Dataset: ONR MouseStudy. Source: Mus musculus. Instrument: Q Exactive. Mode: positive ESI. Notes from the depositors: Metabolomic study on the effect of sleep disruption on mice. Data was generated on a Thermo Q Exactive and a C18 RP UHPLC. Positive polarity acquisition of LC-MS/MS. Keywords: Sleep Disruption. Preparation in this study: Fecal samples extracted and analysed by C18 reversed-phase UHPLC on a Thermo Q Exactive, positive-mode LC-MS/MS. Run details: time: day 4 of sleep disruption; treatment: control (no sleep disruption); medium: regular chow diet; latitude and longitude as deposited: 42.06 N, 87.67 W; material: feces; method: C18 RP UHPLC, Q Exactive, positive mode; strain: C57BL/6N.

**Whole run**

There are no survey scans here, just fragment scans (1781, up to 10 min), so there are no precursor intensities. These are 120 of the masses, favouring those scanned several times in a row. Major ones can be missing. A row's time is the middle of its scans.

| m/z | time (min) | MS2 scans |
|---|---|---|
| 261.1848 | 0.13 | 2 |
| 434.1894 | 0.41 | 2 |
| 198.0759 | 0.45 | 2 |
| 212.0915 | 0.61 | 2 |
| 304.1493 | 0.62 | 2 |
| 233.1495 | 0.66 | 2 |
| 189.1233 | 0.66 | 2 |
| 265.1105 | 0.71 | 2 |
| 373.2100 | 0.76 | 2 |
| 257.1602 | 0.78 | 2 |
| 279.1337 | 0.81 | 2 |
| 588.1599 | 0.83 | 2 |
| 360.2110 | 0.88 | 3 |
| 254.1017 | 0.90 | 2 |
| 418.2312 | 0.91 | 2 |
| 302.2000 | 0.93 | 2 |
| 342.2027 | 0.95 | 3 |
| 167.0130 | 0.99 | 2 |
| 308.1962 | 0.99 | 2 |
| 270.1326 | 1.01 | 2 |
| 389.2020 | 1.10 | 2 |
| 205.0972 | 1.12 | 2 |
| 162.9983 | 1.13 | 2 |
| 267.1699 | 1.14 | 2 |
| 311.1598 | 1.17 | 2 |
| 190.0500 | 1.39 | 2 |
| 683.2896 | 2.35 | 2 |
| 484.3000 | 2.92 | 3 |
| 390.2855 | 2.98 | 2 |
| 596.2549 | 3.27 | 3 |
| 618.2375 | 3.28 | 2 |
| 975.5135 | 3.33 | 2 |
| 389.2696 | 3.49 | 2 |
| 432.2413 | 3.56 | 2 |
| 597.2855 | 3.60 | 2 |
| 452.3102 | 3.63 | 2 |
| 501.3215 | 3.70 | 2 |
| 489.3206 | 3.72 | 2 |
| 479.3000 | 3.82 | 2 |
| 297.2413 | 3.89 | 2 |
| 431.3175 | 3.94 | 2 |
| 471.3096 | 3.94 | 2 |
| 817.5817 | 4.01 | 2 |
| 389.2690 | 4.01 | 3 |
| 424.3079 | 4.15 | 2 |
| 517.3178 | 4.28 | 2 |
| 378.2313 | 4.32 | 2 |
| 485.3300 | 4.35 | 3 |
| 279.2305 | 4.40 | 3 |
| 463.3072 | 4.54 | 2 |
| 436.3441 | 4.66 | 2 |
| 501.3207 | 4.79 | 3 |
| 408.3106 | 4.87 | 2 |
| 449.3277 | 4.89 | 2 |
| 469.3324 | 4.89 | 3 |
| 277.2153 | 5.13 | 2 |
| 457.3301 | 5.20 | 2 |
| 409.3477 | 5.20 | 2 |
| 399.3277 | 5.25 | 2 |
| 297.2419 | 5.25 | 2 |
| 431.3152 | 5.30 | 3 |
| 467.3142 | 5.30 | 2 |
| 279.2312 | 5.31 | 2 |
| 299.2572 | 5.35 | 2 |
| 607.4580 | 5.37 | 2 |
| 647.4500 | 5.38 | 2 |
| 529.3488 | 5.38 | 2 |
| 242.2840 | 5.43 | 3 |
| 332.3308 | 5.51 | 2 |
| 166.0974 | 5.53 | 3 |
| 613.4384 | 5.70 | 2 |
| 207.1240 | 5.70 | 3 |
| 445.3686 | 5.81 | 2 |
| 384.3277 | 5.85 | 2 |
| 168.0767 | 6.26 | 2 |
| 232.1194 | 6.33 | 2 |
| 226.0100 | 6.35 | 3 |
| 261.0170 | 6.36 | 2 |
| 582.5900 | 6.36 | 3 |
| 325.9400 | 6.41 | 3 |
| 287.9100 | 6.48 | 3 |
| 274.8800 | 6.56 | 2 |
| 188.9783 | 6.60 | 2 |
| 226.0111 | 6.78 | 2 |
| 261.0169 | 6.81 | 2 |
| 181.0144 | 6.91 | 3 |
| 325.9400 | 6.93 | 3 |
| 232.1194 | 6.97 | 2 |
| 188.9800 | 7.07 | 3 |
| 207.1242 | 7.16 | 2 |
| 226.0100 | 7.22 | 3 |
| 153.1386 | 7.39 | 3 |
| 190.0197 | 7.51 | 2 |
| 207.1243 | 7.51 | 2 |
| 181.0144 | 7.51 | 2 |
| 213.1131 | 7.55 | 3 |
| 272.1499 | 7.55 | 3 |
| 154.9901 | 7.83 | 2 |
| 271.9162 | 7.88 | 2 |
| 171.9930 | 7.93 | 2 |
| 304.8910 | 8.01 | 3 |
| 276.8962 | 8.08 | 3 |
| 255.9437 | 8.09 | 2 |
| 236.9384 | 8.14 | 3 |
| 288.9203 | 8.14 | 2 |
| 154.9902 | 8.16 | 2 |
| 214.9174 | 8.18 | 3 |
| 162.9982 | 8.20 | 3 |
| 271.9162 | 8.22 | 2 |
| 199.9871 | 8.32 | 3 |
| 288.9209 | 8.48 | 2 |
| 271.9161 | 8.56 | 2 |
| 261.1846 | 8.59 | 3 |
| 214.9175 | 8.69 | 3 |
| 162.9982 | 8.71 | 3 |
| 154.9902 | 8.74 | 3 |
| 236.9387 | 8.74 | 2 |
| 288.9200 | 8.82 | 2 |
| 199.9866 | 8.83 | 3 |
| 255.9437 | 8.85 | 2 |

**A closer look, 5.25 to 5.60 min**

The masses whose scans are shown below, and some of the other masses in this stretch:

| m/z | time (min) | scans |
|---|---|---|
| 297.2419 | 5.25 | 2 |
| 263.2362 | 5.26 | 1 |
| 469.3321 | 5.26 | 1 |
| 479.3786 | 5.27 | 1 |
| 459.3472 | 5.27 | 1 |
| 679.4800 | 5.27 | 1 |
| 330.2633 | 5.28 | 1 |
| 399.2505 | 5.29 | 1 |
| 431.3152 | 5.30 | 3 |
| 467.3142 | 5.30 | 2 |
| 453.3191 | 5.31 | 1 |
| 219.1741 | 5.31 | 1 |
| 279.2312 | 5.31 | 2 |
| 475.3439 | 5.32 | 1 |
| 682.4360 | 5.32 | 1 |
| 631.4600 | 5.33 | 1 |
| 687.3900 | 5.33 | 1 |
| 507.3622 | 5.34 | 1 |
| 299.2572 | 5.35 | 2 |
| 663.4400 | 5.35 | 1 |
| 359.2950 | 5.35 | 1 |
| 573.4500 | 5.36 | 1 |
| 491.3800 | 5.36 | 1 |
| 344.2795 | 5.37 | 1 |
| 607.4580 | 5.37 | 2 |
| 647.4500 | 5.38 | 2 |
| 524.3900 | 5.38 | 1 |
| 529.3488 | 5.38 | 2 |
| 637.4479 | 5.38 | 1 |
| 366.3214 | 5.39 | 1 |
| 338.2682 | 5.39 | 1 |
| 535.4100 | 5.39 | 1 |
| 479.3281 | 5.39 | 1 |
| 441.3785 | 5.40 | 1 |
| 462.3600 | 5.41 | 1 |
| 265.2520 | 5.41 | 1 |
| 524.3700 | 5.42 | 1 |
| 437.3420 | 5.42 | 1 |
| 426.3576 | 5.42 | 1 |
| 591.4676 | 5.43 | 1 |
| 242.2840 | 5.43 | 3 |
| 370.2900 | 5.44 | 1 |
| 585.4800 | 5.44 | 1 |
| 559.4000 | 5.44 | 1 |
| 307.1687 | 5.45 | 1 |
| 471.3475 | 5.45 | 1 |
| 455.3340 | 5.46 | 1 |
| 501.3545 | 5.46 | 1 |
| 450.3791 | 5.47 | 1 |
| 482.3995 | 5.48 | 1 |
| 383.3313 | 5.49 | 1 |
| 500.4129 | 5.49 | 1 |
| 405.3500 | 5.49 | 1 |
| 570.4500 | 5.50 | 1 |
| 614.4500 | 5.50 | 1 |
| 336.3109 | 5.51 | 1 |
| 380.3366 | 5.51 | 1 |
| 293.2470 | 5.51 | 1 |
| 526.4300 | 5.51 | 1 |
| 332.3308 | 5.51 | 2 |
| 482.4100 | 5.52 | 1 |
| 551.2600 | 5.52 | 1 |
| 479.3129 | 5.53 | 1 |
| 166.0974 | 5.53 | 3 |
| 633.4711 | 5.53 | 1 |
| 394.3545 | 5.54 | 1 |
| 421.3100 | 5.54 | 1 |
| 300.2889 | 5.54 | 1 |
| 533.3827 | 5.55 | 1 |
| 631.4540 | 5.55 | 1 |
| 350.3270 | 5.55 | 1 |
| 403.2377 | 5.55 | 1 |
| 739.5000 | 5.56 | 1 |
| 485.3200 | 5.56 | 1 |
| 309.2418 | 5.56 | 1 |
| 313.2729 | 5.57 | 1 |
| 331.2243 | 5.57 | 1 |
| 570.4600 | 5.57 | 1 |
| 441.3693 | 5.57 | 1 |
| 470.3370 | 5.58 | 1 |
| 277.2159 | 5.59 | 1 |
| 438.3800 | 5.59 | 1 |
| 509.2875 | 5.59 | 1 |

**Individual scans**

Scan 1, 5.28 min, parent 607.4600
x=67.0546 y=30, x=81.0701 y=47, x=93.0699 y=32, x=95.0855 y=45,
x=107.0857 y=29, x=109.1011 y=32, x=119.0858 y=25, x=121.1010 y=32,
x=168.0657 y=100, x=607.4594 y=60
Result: Ion formula probably C36H63O7+. Another ion of the same compound would help confirm this. Confidence 0.82.
Annotated peaks: 607.4594 = precursor | 119.0858 = C9H11+ | 109.1011 = C8H13+ | 107.0857 = C8H11+ | 95.0855 = C7H11+ | 93.0699 = C7H9+ | 81.0701 = C6H9+ | 67.0546 = C5H7+

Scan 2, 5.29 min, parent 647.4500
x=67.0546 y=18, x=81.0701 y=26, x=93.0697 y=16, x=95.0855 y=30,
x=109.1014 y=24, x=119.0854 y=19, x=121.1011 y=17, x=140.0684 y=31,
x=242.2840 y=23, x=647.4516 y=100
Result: Low-mass fragments fit 119.0854 C9H11+, 109.1014 C8H13+, 95.0855 C7H11+, 93.0697 C7H9+, 81.0701 C6H9+, 67.0546 C5H7+.

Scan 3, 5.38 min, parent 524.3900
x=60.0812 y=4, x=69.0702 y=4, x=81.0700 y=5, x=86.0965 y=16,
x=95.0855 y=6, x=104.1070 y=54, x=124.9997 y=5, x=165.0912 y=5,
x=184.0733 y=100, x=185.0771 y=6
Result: Low-mass fragments fit 104.1070 C5H14NO+, 95.0855 C7H11+, 86.0965 C5H12N+, 81.0700 C6H9+. Possible markers: 104.1070 (choline).

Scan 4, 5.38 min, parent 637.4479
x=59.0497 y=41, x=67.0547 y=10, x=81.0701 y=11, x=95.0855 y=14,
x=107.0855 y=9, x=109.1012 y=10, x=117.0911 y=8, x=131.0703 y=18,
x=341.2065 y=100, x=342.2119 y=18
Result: Low-mass fragments fit 109.1012 C8H13+, 107.0855 C8H11+, 95.0855 C7H11+, 81.0701 C6H9+, 67.0547 C5H7+, 59.0497 C3H7O+.

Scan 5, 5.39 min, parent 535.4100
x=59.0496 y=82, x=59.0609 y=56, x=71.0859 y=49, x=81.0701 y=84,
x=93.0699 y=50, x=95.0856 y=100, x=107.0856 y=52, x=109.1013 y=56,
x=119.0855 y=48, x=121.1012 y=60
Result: Tentative formulas, best first: C31H55N2O5+ 0.32. Low-mass fragments fit 119.0855 C9H11+, 109.1013 C8H13+, 107.0856 C8H11+, 95.0856 C7H11+, 93.0699 C7H9+, 81.0701 C6H9+, 71.0859 C5H11+, 59.0609 C2H7N2+, 59.0496 C3H7O+.

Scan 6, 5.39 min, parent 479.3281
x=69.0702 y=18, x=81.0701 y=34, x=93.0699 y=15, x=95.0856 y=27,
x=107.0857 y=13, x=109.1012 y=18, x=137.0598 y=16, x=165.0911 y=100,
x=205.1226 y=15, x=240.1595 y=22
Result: Tentative formulas, best first: C30H43N2O3+ 0.09. Low-mass fragments fit 109.1012 C8H13+, 107.0857 C8H11+, 95.0856 C7H11+, 93.0699 C7H9+, 81.0701 C6H9+, 69.0702 C5H9+.

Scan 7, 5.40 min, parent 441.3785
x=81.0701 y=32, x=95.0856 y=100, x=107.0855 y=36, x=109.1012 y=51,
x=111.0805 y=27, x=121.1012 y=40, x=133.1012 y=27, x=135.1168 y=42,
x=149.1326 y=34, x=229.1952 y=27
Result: Low-mass fragments fit 149.1326 C11H17+, 135.1168 C10H15+, 133.1012 C10H13+, 109.1012 C8H13+, 107.0855 C8H11+, 95.0856 C7H11+, 81.0701 C6H9+.

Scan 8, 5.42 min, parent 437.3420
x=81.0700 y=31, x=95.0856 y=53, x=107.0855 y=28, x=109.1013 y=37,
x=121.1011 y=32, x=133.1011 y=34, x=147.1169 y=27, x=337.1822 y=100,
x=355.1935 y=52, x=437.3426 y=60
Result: Composition C30H45O2+; not identified further. Confidence 1.00.
Annotated peaks: 437.3426 = precursor | 147.1169 = C11H15+ | 133.1011 = C10H13+ | 109.1013 = C8H13+ | 107.0855 = C8H11+ | 95.0856 = C7H11+ | 81.0700 = C6H9+
Chance of each structure for C30H48O4 [M+H-2H2O]+: 12% Hederagenin, CC1(C)CCC2(C(=O)O)CCC3(C)C(=CCC4C5(C)CCC(O)C(C)(CO)C5CCC43C)C2C1 | 88% other

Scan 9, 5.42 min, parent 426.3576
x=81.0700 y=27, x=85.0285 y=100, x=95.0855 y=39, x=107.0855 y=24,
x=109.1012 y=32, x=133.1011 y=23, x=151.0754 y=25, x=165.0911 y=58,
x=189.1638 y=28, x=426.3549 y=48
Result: Composition C25H48NO4+; not identified further. Confidence 0.97. Likely class: Fatty Acyls. This scan alone may not settle the call.
Annotated peaks: 426.3549 = precursor | 189.1638 = C14H21+ | 165.0911 = C10H13O2+ | 151.0754 = C9H11O2+ | 133.1011 = C10H13+ | 109.1012 = C8H13+ | 107.0855 = C8H11+ | 95.0855 = C7H11+ | 85.0285 = C4H5O2+ | 81.0700 = C6H9+

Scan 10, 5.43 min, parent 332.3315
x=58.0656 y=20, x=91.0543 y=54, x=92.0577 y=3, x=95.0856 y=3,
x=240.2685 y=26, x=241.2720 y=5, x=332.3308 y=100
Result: Likely Benzyl-dimethyl-tetradecylammonium, CCCCCCCCCCCCCC[N+](C)(C)Cc1ccccc1 or a close isomer (C23H42N, [M]+). Confidence 0.82. Likely class: Benzene and substituted derivatives.
Annotated peaks: 332.3308 = precursor | 240.2685 = C16H34N+ (loss of C7H8) | 95.0856 = C7H11+ | 91.0543 = C7H7+ | 58.0656 = C3H8N+

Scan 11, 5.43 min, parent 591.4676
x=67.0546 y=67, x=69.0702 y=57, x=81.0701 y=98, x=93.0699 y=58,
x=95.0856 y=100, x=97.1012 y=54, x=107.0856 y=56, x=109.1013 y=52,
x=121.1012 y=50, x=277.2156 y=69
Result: Low-mass fragments fit 109.1013 C8H13+, 107.0856 C8H11+, 97.1012 C7H13+, 95.0856 C7H11+, 93.0699 C7H9+, 81.0701 C6H9+, 69.0702 C5H9+, 67.0546 C5H7+.

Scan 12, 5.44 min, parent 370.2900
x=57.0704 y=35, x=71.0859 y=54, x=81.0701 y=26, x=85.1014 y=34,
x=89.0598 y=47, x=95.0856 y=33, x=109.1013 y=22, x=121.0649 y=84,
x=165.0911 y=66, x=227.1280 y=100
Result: Low-mass fragments fit 109.1013 C8H13+, 95.0856 C7H11+, 89.0598 C4H9O2+, 85.1014 C6H13+, 81.0701 C6H9+, 71.0859 C5H11+, 57.0704 C4H9+. Possible markers: 89.0598 (polyethylene glycol unit).

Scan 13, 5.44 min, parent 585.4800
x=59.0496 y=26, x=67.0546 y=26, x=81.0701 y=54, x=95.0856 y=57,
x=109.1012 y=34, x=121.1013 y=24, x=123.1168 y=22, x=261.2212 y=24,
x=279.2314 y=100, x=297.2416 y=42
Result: Low-mass fragments fit 123.1168 C9H15+, 109.1012 C8H13+, 95.0856 C7H11+, 81.0701 C6H9+, 67.0546 C5H7+, 59.0496 C3H7O+.

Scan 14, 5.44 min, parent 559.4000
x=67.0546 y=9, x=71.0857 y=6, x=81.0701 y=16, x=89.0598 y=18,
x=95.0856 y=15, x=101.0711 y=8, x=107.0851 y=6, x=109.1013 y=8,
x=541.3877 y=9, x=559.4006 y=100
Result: Ion formula probably C34H55O6+. Confidence 0.65.
Annotated peaks: 559.4006 = precursor | 541.3877 = C34H53O5+ (loss of H2O) | 109.1013 = C8H13+ | 107.0851 = C8H11+ | 95.0856 = C7H11+ | 81.0701 = C6H9+ | 71.0857 = C5H11+ | 67.0546 = C5H7+

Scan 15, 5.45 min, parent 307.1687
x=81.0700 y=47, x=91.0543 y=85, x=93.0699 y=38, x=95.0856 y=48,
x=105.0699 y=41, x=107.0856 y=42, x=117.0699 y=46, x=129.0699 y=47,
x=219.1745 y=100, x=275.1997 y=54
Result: Ion C21H23O2+, likely [M+H]+ of C21H22O2; structure open. This scan alone may not settle the call. Confidence 0.76.
Annotated peaks: 129.0699 = C10H9+ | 117.0699 = C9H9+ | 107.0856 = C8H11+ | 105.0699 = C8H9+ | 95.0856 = C7H11+ | 93.0699 = C7H9+ | 91.0543 = C7H7+ | 81.0700 = C6H9+

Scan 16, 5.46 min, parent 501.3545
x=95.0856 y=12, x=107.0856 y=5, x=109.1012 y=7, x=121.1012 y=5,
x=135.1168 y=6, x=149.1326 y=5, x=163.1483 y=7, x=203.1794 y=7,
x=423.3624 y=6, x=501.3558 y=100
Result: Ion formula probably C29H50NaO5+. Confidence 0.50.
Annotated peaks: 501.3558 = precursor | 423.3624 = C28H48NaO+ (loss of CH2O4) | 203.1794 = C15H23+ | 163.1483 = C12H19+ | 149.1326 = C11H17+ | 135.1168 = C10H15+ | 109.1012 = C8H13+ | 107.0856 = C8H11+ | 95.0856 = C7H11+

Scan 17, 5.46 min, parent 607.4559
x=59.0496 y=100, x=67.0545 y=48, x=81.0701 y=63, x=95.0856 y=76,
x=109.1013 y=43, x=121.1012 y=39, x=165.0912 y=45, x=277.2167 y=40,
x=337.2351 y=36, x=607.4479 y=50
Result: Tentative formulas, best first: C36H63O7+ 0.58. Top candidate: [M+H]+ of C36H62O7. Assuming C36H63O7+: fragment formulas: 337.2351 C20H33O4+, 277.2167 C18H29O2+, 165.0912 C10H13O2+, 109.1013 C8H13+, 95.0856 C7H11+, 81.0701 C6H9+, 67.0545 C5H7+, 59.0496 C3H7O+.

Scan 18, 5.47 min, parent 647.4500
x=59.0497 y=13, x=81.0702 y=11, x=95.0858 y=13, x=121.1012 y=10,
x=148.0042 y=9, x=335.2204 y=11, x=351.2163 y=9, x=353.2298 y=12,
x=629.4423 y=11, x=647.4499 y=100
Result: Ion formula probably C36H64NaO8+. This scan alone may not settle the call. Confidence 0.89.
Annotated peaks: 647.4499 = precursor | 629.4423 = C36H62NaO7+ (loss of H2O) | 95.0858 = C7H11+ | 81.0702 = C6H9+ | 59.0497 = C3H7O+

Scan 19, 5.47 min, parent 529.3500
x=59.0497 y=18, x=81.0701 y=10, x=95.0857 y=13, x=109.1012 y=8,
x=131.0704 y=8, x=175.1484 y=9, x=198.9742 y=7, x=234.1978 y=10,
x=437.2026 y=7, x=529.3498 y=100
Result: Tentative formulas, best first: C32H49O6+ 0.68; C27H49N2O8+ 0.20. Assuming C32H49O6+: fragment formulas: 175.1484 C13H19+, 131.0704 C6H11O3+, 109.1012 C8H13+, 95.0857 C7H11+, 81.0701 C6H9+, 59.0497 C3H7O+.

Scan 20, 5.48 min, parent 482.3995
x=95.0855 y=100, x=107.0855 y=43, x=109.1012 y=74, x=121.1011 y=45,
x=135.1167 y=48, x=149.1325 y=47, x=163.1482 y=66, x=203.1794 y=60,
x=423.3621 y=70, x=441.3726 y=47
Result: Ion formula probably C32H52NO2+. Another ion of the same compound would help confirm this. Confidence 0.69.
Annotated peaks: 441.3726 = C30H49O2+ (loss of C2H3N) | 423.3621 = C30H47O+ (loss of C2H5NO) | 203.1794 = C15H23+ | 163.1482 = C12H19+ | 149.1325 = C11H17+ | 135.1167 = C10H15+ | 109.1012 = C8H13+ | 107.0855 = C8H11+ | 95.0855 = C7H11+

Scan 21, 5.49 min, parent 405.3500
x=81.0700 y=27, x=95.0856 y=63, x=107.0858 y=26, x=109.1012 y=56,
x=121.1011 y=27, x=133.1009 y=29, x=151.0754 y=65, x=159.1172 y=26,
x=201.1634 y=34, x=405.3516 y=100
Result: Composition C30H45+; not identified further. This scan alone may not settle the call. Confidence 0.94.
Annotated peaks: 405.3516 = precursor | 201.1634 = C15H21+ | 159.1172 = C12H15+ | 133.1009 = C10H13+ | 109.1012 = C8H13+ | 107.0858 = C8H11+ | 95.0856 = C7H11+ | 81.0700 = C6H9+

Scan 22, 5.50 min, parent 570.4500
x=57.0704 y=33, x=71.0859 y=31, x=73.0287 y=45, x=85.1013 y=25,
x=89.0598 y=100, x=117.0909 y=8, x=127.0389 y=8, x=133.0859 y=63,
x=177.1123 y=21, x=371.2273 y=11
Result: Low-mass fragments fit 89.0598 C4H9O2+, 85.1013 C6H13+, 73.0287 C3H5O2+, 71.0859 C5H11+, 57.0704 C4H9+. Possible markers: 89.0598 (polyethylene glycol unit).

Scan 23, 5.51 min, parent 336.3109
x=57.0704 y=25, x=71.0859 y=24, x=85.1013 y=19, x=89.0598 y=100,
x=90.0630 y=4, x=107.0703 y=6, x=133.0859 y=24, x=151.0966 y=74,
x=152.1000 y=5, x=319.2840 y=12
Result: Likely Triethylene Glycol Monododecyl Ether, CCCCCCCCCCCCOCCOCCOCCO or a close isomer (C18H38O4, [M+NH4]+). Confidence 0.79. Likely class: Organooxygen compounds.
Annotated peaks: 319.2840 = C18H39O4+ (loss of NH3) | 151.0966 = C6H15O4+ | 107.0703 = C4H11O3+ | 85.1013 = C6H13+ | 71.0859 = C5H11+ | 57.0704 = C4H9+

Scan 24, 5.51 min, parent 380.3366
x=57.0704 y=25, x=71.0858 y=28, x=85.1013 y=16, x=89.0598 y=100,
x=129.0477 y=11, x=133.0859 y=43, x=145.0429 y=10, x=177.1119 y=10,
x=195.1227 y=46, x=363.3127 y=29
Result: Likely 3,6,9,12-Tetraoxatetracosan-1-ol, CCCCCCCCCCCCOCCOCCOCCOCCO or a close isomer (C20H42O5, [M+NH4]+). Confidence 0.76. Likely class: Organooxygen compounds. This scan alone may not settle the call.
Annotated peaks: 363.3127 = C20H43O5+ (loss of NH3) | 195.1227 = C8H19O5+ | 85.1013 = C6H13+ | 71.0858 = C5H11+ | 57.0704 = C4H9+

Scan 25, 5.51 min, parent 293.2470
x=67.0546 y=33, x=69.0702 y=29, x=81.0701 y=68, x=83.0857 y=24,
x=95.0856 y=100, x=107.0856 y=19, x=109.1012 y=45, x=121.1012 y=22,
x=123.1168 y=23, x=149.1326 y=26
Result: A weak lead: FA 18:3 methyl ester, C19H32O2, [M+H]+. Confidence 0.57.
Annotated peaks: 149.1326 = C11H17+ | 123.1168 = C9H15+ | 109.1012 = C8H13+ | 107.0856 = C8H11+ | 95.0856 = C7H11+ | 83.0857 = C6H11+ | 81.0701 = C6H9+ | 69.0702 = C5H9+ | 67.0546 = C5H7+

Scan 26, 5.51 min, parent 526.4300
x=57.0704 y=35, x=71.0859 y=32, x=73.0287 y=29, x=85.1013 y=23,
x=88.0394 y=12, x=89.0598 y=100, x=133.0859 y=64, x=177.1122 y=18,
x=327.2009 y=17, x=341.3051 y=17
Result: Tentatively CCCCCCCCCCCCCOCCOCCOCCOCCOCCOCCOCCO or a related isomer (C27H56O8, [M+NH4]+). Confidence 0.67. Likely class: Organooxygen compounds.
Annotated peaks: 327.2009 = C14H31O8+ | 85.1013 = C6H13+ | 73.0287 = C3H5O2+ | 71.0859 = C5H11+ | 57.0704 = C4H9+

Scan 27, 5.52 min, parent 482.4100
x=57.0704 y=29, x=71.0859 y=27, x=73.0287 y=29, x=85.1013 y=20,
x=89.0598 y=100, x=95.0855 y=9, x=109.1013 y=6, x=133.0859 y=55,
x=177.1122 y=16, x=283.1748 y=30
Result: Low-mass fragments fit 109.1013 C8H13+, 95.0855 C7H11+, 89.0598 C4H9O2+, 85.1013 C6H13+, 73.0287 C3H5O2+, 71.0859 C5H11+, 57.0704 C4H9+. Possible markers: 89.0598 (polyethylene glycol unit).

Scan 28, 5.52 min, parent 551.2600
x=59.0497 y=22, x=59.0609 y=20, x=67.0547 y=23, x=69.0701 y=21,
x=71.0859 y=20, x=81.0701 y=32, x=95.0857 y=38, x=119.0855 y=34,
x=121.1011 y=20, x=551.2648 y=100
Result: Low-mass fragments fit 119.0855 C9H11+, 95.0857 C7H11+, 81.0701 C6H9+, 71.0859 C5H11+, 69.0701 C5H9+, 67.0547 C5H7+, 59.0609 C2H7N2+, 59.0497 C3H7O+.

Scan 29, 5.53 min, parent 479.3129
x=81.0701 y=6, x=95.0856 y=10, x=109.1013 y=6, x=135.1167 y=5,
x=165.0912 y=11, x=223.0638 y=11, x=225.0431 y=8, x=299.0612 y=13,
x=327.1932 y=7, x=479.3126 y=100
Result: Reads as siloxane background ion. Confidence 0.95.

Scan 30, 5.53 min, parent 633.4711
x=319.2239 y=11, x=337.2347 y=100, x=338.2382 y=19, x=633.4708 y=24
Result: Ion C36H66NaO7+, likely [M+Na]+ of C36H66O7; structure open. Confidence 0.71.
Annotated peaks: 633.4708 = precursor | 337.2347 = C18H34NaO4+ | 319.2239 = C18H32NaO3+
Chance of each structure for C36H66O7 [M+Na]+: 6% CCCCCC=CCC(O)C(O)CCCCCCCC(=O)OC(CCCCCCCC(=O)O)C(O)CC=CCCCCC (in silico) | 3% CCCCCC=CCC(O)C(O)CCCCCCCC(=O)OC(CC=CCCCCC)C(O)CCCCCCCC(=O)O (in silico) | 3% CCCCCCC(O)CC=CCCCCCCC(O)C(=O)OC(CCCCCCC=CCC(O)CCCCCC)C(=O)O (in silico) | 88% other

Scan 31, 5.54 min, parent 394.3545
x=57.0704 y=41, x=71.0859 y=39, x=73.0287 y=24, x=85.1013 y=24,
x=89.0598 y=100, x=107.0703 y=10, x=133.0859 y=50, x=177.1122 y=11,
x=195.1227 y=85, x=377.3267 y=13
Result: Ion C21H48NO5+, likely [M+NH4]+ of C21H44O5; structure open. Confidence 0.86. Likely class: Organooxygen compounds.
Annotated peaks: 377.3267 = C21H45O5+ (loss of NH3) | 195.1227 = C8H19O5+ | 107.0703 = C4H11O3+ | 85.1013 = C6H13+ | 73.0287 = C3H5O2+ | 71.0859 = C5H11+ | 57.0704 = C4H9+

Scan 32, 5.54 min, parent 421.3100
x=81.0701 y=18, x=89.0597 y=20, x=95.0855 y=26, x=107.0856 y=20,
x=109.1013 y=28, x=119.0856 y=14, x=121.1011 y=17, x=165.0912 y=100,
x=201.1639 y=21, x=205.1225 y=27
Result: Ion formula probably C29H41O2+. Confidence 0.76.
Annotated peaks: 205.1225 = C13H17O2+ | 201.1639 = C15H21+ | 165.0912 = C10H13O2+ | 119.0856 = C9H11+ | 109.1013 = C8H13+ | 107.0856 = C8H11+ | 95.0855 = C7H11+ | 81.0701 = C6H9+
Chance of each structure: 19% CC(C)=CCCC(C)=CC=CC(C)=CC=CC1(C)CCc2c(C)c(O)c(C)c(C)c2O1 as [M+H]+ | 5% COc1cc(C)c(OC)c(CC=C(C)CC(O)C=C(C)CCC=C(C)C(O)CC=C(C)C)c1 as [M+H-2H2O]+ (in silico) | 3% CC(=CCCC(C)=CCCC1(C)CCc2c(C)c(O)c(C)c(C)c2O1)CCC=C(CO)CO as [M+H-2H2O]+ | 73% other

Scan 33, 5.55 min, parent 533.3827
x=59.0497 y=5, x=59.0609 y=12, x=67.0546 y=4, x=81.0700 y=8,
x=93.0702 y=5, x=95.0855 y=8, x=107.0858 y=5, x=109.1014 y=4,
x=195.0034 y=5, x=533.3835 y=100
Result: Low-mass fragments fit 109.1014 C8H13+, 107.0858 C8H11+, 95.0855 C7H11+, 93.0702 C7H9+, 81.0700 C6H9+, 67.0546 C5H7+, 59.0609 C2H7N2+, 59.0497 C3H7O+.

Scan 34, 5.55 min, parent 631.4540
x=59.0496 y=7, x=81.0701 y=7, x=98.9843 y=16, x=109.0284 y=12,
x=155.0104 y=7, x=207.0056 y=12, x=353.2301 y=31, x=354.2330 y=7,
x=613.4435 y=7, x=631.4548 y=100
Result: Ion C36H64NaO7+, likely [M+Na]+ of C36H64O7; structure open. This scan alone may not settle the call. Confidence 0.88.
Annotated peaks: 631.4548 = precursor | 613.4435 = C36H62NaO6+ (loss of H2O) | 109.0284 = C6H5O2+ | 81.0701 = C6H9+ | 59.0496 = C3H7O+

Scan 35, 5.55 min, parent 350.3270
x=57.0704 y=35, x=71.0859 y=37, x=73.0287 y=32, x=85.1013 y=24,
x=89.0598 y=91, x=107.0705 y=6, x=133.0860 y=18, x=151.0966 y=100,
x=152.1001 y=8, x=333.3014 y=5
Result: Tentatively 2-[2-(2-tridecoxyethoxy)ethoxy]ethanol, CCCCCCCCCCCCCOCCOCCOCCO or a related isomer (C19H40O4, [M+NH4]+). Confidence 0.58. Likely class: Organooxygen compounds.
Annotated peaks: 333.3014 = C19H41O4+ (loss of NH3) | 151.0966 = C6H15O4+ | 107.0705 = C4H11O3+ | 85.1013 = C6H13+ | 73.0287 = C3H5O2+ | 71.0859 = C5H11+ | 57.0704 = C4H9+

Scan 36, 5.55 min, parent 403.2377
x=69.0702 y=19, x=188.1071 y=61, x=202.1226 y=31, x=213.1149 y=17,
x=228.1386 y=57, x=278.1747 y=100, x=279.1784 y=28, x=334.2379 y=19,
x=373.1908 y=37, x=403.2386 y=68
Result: Low-mass fragments fit 69.0702 C5H9+.

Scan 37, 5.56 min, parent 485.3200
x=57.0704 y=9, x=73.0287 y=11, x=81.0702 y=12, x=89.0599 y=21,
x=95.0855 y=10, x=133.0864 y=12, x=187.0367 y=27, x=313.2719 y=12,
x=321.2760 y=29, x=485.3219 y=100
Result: Low-mass fragments fit 95.0855 C7H11+, 89.0599 C4H9O2+, 81.0702 C6H9+, 73.0287 C3H5O2+, 57.0704 C4H9+. Possible markers: 89.0599 (polyethylene glycol unit).

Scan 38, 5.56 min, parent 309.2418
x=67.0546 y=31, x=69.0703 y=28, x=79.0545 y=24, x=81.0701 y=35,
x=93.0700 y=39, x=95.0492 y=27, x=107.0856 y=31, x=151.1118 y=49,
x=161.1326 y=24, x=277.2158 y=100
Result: Likely the lipid FA 18:3;O methyl ester (C19H32O3, [M+H]+). Confidence 0.75.
Annotated peaks: 277.2158 = C18H29O2+ (loss of CH4O) | 161.1326 = C12H17+ | 151.1118 = C10H15O+ | 107.0856 = C8H11+ | 95.0492 = C6H7O+ | 93.0700 = C7H9+ | 81.0701 = C6H9+ | 79.0545 = C6H7+ | 69.0703 = C5H9+ | 67.0546 = C5H7+

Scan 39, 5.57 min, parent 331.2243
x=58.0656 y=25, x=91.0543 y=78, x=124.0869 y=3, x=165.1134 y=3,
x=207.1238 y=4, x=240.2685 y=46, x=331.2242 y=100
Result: Appears at about the same time as scan 38, and together they fit one molecule, C19H32O3, as [M+H]+ there and [M+Na]+ here. A weak lead: FA 18:3;O methyl ester, C19H32O3, [M+Na]+. Another ion of the same compound would help confirm this. Confidence 0.60.
Annotated peaks: 331.2242 = precursor | 91.0543 = C7H7+

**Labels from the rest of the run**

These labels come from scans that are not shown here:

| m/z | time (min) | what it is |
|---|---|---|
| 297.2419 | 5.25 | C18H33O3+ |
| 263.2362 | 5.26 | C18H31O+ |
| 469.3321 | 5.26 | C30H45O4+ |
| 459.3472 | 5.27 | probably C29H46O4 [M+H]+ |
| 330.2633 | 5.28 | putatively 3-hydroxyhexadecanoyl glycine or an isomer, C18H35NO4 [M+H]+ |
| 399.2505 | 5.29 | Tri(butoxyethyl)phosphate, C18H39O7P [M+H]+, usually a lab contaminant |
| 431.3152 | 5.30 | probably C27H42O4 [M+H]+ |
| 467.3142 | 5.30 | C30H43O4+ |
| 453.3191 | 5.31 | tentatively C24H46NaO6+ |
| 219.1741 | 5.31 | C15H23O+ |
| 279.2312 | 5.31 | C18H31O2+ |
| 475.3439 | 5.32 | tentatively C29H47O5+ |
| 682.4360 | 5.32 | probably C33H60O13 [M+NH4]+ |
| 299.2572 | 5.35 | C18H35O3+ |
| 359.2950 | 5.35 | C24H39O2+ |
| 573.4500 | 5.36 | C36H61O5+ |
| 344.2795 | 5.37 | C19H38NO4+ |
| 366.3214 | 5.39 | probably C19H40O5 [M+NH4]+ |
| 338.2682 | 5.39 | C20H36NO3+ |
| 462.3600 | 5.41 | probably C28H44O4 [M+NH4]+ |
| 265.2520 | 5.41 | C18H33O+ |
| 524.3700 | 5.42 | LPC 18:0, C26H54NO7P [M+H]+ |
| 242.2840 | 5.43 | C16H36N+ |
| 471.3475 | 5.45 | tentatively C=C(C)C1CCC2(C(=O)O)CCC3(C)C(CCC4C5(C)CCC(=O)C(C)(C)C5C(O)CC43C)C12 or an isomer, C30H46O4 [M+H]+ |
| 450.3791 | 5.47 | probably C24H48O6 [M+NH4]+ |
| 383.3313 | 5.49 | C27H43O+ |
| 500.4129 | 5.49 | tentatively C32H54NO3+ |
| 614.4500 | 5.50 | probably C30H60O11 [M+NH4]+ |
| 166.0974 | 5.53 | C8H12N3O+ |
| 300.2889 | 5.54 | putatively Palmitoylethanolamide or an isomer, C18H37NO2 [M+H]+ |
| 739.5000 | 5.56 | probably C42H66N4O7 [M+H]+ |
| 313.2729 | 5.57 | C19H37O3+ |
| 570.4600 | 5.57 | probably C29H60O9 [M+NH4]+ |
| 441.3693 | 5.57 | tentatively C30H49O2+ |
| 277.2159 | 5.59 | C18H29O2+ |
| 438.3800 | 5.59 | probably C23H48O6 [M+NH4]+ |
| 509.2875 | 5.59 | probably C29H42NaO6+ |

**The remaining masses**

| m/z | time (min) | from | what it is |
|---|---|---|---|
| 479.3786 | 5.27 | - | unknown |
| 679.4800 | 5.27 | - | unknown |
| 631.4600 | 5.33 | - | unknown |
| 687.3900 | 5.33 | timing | probably [M+Na]+ of the molecule that gives 682.4360 (C33H60O13) |
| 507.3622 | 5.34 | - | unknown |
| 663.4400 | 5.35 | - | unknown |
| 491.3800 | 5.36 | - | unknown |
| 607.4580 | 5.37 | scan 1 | tentatively C36H63O7+ |
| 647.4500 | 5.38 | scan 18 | tentatively C36H64NaO8+ |
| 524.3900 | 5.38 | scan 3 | unknown |
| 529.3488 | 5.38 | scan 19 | unknown |
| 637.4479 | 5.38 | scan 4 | unknown |
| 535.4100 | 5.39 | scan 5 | unknown |
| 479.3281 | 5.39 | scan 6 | unknown |
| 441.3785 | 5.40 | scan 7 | unknown |
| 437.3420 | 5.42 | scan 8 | C30H45O2+ |
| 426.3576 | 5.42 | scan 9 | probably C25H48NO4+ |
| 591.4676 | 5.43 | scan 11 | unknown |
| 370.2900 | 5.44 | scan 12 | unknown |
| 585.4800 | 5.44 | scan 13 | unknown |
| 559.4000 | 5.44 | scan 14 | tentatively C34H55O6+ |
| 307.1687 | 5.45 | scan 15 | probably C21H22O2 [M+H]+ |
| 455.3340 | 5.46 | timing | probably [M+Na]+ of the molecule that gives 450.3791 (C24H48O6) |
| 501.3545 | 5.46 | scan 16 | tentatively C29H50NaO5+ |
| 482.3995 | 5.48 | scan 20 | tentatively C32H52NO2+ |
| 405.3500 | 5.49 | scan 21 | probably C30H45+ |
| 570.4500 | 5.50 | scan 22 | unknown |
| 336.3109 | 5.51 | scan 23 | likely Triethylene Glycol Monododecyl Ether or an isomer, C18H38O4 [M+NH4]+, usually a lab contaminant |
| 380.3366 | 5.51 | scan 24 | likely 3,6,9,12-Tetraoxatetracosan-1-ol or an isomer, C20H42O5 [M+NH4]+, usually a lab contaminant |
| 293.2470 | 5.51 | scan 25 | tentatively FA 18:3 methyl ester, C19H32O2 [M+H]+ |
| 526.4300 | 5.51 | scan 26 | tentatively CCCCCCCCCCCCCOCCOCCOCCOCCOCCOCCOCCO or an isomer, C27H56O8 [M+NH4]+, usually a lab contaminant |
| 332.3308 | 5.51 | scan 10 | likely Benzyl-dimethyl-tetradecylammonium or an isomer, C23H42N [M]+, usually a lab contaminant |
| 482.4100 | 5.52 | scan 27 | unknown |
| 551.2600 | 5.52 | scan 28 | unknown |
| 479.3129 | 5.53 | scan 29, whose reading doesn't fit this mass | unknown |
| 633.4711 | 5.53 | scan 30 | probably C36H66O7 [M+Na]+ |
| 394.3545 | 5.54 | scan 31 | probably C21H44O5 [M+NH4]+ |
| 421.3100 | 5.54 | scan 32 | tentatively C29H41O2+ |
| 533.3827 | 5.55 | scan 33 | unknown |
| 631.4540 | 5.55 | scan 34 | probably C36H64O7 [M+Na]+ |
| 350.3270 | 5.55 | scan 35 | tentatively 2-[2-(2-tridecoxyethoxy)ethoxy]ethanol or an isomer, C19H40O4 [M+NH4]+, usually a lab contaminant |
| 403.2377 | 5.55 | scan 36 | unknown |
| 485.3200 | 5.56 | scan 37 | unknown |
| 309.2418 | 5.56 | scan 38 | likely FA 18:3;O methyl ester, C19H32O3 [M+H]+ |
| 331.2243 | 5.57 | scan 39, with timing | probably [M+Na]+ of the molecule that gives 309.2418 (likely FA 18:3;O methyl ester) |
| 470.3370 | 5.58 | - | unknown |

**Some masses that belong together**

- At 5.32 min, 2 masses probably come from one molecule, C33H60O13: 682.4360 [M+NH4]+ and 687.3900 [M+Na]+.
- At 5.47 min, 2 masses probably come from one molecule, C24H48O6: 450.3791 [M+NH4]+ and 455.3340 [M+Na]+.
- At 5.56 min, 2 masses probably come from one molecule, likely FA 18:3;O methyl ester (C19H32O3): 309.2418 [M+H]+ and 331.2243 [M+Na]+.